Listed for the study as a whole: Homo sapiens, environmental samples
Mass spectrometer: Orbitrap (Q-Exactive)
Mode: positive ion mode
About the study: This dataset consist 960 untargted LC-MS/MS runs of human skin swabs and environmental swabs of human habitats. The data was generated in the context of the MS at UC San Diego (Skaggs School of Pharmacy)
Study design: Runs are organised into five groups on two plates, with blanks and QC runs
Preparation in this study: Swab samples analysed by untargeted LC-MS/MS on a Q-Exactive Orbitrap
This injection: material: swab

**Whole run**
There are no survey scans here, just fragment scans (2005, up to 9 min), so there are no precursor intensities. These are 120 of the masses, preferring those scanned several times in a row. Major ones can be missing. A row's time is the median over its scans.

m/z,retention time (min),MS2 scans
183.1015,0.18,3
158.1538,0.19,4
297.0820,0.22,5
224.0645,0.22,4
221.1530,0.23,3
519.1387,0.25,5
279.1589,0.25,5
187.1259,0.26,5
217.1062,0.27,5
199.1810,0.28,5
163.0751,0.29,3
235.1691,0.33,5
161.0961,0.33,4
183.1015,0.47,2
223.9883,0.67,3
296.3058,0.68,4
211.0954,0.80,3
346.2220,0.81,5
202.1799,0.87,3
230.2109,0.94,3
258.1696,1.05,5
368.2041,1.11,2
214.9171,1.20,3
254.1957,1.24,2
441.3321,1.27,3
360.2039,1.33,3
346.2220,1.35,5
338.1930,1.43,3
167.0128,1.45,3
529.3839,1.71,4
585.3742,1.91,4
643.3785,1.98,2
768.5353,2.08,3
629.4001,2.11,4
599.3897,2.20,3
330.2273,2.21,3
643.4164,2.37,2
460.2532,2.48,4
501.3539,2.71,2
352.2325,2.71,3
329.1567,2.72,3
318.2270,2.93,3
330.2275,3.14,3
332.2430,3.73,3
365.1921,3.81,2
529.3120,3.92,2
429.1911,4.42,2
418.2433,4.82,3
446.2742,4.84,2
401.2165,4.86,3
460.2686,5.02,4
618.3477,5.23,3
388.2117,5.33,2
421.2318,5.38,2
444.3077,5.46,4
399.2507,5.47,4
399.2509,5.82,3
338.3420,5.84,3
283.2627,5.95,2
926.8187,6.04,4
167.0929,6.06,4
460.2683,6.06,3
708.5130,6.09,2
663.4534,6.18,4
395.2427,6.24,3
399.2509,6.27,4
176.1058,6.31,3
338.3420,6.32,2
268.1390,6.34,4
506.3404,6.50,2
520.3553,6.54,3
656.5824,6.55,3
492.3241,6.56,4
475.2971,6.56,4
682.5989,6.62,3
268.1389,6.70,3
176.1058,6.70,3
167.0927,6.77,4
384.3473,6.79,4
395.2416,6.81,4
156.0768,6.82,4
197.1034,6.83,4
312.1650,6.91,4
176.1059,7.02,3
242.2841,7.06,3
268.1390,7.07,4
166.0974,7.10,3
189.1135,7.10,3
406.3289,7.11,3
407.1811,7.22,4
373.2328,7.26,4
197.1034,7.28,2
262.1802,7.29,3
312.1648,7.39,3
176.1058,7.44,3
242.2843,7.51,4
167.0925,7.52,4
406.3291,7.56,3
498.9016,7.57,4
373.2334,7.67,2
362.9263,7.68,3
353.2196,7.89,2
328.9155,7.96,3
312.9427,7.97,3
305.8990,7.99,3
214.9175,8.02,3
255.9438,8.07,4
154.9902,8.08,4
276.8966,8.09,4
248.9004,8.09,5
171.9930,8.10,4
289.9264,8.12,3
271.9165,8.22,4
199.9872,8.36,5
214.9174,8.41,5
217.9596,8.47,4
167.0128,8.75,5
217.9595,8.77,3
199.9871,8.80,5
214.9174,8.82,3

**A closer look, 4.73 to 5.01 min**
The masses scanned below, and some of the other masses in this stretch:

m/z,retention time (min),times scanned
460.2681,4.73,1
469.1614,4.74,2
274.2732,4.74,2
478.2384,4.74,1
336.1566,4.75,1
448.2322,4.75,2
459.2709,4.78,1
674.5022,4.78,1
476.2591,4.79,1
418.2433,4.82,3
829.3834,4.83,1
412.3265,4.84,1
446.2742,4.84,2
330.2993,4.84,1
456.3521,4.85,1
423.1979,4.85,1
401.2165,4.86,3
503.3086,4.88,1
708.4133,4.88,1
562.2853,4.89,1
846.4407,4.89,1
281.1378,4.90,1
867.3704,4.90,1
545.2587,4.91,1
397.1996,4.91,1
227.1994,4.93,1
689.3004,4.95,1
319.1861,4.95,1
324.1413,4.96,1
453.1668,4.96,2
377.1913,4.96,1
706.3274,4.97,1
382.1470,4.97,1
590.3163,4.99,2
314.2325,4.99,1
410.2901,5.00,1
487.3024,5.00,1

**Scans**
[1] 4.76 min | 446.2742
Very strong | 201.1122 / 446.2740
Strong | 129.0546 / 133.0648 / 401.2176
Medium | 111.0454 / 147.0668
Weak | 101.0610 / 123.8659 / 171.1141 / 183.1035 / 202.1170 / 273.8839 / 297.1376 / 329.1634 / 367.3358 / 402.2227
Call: Losses from the precursor: C2H7N to 401.2176. Tentative composition C22H40NO8+. (p = 0.72)

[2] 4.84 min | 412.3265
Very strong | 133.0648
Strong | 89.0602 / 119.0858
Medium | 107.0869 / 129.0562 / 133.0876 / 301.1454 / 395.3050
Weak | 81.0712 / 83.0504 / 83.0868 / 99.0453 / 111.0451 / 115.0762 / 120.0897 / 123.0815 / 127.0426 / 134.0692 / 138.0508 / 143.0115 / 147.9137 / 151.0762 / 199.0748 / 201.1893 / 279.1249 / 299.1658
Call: Ion C20H46NO7+, likely [M+NH4]+ of C20H42O7; structure open. (p = 0.93). Likely class: Organooxygen compounds. A better scan would help confirm this.
Candidates for C20H42O7 [M+NH4]+, with the chance of each:
CCCCCCCCOCCOCCOCCOCCOCCOCCO (0.34)
CCCCC(CC)COCCOCCOCCOCCOCCOCCO (0.03)
not listed (0.63)

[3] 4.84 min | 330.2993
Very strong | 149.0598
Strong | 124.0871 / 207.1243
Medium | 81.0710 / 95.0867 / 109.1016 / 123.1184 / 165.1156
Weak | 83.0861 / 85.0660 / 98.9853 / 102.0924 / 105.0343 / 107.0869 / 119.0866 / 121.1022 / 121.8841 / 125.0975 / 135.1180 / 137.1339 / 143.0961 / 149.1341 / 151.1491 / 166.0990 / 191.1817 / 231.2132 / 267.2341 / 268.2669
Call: Tentative composition C19H40NO3+.

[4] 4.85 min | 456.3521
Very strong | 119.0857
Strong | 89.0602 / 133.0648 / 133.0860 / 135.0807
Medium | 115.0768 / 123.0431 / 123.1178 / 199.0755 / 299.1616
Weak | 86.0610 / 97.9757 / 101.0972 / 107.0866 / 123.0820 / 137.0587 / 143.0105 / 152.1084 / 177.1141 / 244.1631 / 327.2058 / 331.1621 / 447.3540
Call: Ion C22H50NO8+, likely [M+NH4]+ of C22H46O8; structure open. A better scan would help confirm this. (p = 0.88).
Candidates for C22H46O8 [M+NH4]+, with the chance of each:
CCCCCCCCOCCOCCOCCOCCOCCOCCOCCO (0.23)
CCCCC(CC)COCCOCCOCCOCCOCCOCCOCCO (0.03)
not listed (0.74)

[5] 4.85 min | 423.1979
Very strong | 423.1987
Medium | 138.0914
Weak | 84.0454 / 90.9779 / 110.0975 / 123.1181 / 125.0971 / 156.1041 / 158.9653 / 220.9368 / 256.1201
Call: Ion formula C20H32NaO8+; adduct and structure open. Another ion of the same compound would help confirm this.

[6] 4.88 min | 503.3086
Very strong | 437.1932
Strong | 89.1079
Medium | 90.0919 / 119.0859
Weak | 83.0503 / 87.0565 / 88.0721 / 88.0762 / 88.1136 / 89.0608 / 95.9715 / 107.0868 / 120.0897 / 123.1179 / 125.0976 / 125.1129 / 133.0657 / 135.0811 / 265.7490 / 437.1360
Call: Fragments with one fitting formula: 119.0859 C9H11+, 90.0919 C4H12NO+, 89.1079 C4H13N2+, 88.0762 C4H10NO+. No formula scored well. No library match.

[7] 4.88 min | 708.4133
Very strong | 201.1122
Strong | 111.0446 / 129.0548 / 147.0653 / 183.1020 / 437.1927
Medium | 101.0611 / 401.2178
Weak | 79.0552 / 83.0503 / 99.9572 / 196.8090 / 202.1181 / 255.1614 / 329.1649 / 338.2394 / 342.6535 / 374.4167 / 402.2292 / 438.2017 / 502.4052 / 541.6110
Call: Assigned ions: 201.1122 C10H17O4+, 183.1020 C10H15O3+, 129.0548 C6H9O3+, 111.0446 C6H7O2+. Ion formula C34H62NO14+; adduct and structure open. (p = 0.92)

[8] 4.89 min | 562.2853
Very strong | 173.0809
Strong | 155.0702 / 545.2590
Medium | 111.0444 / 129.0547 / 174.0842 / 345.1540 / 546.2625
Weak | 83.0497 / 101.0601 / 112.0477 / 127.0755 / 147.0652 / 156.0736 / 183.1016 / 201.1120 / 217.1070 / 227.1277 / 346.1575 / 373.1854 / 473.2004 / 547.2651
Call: Ion C26H44NO12+, likely [M+NH4]+ of C26H40O12; structure open. (p = 0.77)

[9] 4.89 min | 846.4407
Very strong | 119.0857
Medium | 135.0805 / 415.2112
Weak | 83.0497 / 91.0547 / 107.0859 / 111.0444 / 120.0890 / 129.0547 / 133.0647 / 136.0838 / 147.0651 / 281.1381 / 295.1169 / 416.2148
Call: Tentative composition C48H64NO12+. Another ion of the same compound would help confirm this. (p = 0.73)

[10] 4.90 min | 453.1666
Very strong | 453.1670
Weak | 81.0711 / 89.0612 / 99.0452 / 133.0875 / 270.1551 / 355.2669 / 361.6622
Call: Tentative composition C24H30KO6+. Another ion of the same compound would help confirm this.

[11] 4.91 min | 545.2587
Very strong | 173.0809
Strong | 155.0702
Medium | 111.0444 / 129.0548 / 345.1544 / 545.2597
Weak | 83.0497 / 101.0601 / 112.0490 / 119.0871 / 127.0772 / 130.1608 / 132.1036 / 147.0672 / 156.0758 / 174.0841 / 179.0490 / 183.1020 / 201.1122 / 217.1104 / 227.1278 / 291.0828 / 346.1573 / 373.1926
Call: Appears at about the same time as scan 8, and together they fit one molecule, C26H40O12, as [M+NH4]+ there and [M+H]+ here. So this ion is probably C26H41O12+.

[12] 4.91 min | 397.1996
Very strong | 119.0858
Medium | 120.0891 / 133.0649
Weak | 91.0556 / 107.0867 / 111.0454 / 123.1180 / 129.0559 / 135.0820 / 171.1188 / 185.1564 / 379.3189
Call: Ion formula C24H29O5+; adduct and structure open. (p = 0.96).
Candidates for C24H30O6 [M+H-H2O]+, with the chance of each:
Dimethyldibenzylidene sorbitol, Cc1ccc(C2OC3COC(c4ccc(C)c(C)c4)OC3C(C(O)CO)O2)cc1C (0.21)
Cc1ccc(C)c(C2OC3COC(c4cc(C)ccc4C)OC3C(C(O)CO)O2)c1 (0.07)
not listed (0.72)

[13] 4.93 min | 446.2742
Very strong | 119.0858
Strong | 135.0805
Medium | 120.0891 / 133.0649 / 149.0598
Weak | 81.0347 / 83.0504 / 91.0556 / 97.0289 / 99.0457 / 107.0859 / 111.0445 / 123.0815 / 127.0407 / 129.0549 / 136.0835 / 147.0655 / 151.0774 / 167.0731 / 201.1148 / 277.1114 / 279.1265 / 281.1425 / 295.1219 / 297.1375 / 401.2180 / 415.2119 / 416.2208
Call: Tentative composition C22H40NO8+. A better scan would help confirm this. (p = 0.68)

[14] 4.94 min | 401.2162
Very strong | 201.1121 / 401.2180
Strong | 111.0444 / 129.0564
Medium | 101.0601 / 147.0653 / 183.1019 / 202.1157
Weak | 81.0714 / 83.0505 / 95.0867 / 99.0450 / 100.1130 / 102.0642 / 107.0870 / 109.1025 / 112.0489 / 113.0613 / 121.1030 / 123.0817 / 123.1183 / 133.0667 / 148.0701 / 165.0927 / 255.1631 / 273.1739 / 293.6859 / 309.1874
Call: Tentative composition C20H33O8+. May be an in-source fragment. (p = 0.79)

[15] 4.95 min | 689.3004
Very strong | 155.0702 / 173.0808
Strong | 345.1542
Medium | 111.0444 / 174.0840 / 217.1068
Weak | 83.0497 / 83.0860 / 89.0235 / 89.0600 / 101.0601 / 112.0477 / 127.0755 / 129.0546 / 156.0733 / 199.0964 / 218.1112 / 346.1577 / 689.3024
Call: Tentative composition C32H49O16+. (p = 0.68)

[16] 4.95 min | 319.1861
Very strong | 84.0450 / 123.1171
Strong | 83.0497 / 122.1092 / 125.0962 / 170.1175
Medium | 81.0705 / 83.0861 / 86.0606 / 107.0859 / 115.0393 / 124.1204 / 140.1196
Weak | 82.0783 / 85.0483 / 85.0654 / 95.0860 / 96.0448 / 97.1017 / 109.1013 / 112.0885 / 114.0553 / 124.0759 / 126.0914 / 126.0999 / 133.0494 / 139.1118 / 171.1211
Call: Ion C14H27N2O6+, likely [M+NH4]+ of C14H23NO6; structure open. (p = 0.90) Likely class: Fatty Acyls. Another ion of the same compound would help confirm this.

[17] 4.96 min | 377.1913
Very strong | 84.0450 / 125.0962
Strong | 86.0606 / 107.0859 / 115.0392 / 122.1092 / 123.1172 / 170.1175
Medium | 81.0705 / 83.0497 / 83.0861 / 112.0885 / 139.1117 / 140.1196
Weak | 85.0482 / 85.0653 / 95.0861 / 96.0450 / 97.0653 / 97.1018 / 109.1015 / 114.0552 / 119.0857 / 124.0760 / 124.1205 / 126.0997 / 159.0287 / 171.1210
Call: Fragments with one fitting formula: 115.0392 C5H7O3+, 107.0859 C8H11+, 86.0606 C4H8NO+, 84.0450 C4H6NO+, 83.0497 C5H7O+. Ranked ion formulas (unconfirmed): C16H29N2O8+, score 0.37. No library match.

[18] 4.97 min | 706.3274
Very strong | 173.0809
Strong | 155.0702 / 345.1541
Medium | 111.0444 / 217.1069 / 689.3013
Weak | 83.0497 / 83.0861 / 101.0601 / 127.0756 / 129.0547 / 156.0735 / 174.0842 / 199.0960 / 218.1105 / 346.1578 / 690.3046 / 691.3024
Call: Fragments: 689.3013 C32H49O16+, 345.1541 C16H25O8+, 217.1069 C10H17O5+, 173.0809 C8H13O4+, 155.0702 C8H11O3+, 111.0444 C6H7O2+. Ion C32H52NO16+, likely [M+NH4]+ of C32H48O16; structure open. (p = 0.96).
Candidates for C32H48O16 [M+NH4]+, with the chance of each:
O=C1CCCCC(=O)OCCOC(=O)CCCCC(=O)OCCOC(=O)CCCCC(=O)OCCOC(=O)CCCCC(=O)OCCO1 (in silico) (0.16)
CC1CC(=O)OC(C)CC(=O)OC(C)CC(=O)OC(C)CC(=O)OC(C)CC(=O)OC(C)CC(=O)OC(C)CC(=O)OC(C)CC(=O)O1 (0.03)
not listed (0.81)

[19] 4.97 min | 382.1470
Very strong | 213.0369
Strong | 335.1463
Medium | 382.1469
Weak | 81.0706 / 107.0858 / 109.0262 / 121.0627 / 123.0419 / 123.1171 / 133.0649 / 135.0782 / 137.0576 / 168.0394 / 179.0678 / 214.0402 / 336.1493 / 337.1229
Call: Tentative composition C16H25NNaO8+. (p = 0.64)

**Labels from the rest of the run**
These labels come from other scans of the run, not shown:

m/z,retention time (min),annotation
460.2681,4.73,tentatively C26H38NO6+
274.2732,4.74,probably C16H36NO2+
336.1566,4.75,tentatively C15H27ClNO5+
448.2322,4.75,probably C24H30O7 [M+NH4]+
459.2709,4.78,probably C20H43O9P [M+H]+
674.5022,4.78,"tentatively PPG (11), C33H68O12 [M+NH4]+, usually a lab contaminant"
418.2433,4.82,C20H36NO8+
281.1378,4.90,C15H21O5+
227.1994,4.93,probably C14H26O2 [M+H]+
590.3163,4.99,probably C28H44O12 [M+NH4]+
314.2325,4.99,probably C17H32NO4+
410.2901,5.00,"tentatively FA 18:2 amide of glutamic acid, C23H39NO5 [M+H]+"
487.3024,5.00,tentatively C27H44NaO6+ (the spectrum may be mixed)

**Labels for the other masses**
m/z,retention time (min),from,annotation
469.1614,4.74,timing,probably [M+K]+ of the molecule that gives 448.2322 (C24H30O7)
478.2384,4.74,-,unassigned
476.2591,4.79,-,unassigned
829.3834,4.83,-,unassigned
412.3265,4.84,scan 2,probably C20H42O7 [M+NH4]+
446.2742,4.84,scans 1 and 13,tentatively C22H40NO8+
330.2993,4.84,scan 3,tentatively C19H40NO3+
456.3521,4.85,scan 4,probably C22H46O8 [M+NH4]+
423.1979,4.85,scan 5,probably C20H32NaO8+
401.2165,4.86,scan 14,tentatively C20H33O8+
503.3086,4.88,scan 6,unassigned
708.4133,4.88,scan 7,C34H62NO14+
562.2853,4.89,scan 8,probably C26H40O12 [M+NH4]+
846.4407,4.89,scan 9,tentatively C48H64NO12+
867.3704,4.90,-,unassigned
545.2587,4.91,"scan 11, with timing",probably [M+H]+ of the molecule that gives 562.2853 (C26H40O12)
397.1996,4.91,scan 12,C24H29O5+
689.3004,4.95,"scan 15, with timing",probably [M+H]+ of the molecule that gives 706.3274 (C32H48O16)
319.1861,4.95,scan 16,probably C14H23NO6 [M+NH4]+
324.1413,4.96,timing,probably [M+Na]+ of the molecule that gives 319.1861 (C14H23NO6)
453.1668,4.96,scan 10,tentatively C24H30KO6+
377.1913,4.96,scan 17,unassigned
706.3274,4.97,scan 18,probably C32H48O16 [M+NH4]+
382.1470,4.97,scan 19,tentatively C16H25NNaO8+

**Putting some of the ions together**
- At 4.75 min, 2 masses probably come from one molecule, C24H30O7: 448.2322 [M+NH4]+ and 469.1614 [M+K]+.
- At 4.89 min, 2 masses probably come from one molecule, C26H40O12: 562.2853 [M+NH4]+ and 545.2587 [M+H]+.
- At 4.95 min, 2 masses probably come from one molecule, C14H23NO6: 319.1861 [M+NH4]+ and 324.1413 [M+Na]+.
- At 4.97 min, 2 masses probably come from one molecule, C32H48O16: 706.3274 [M+NH4]+ and 689.3004 [M+H]+.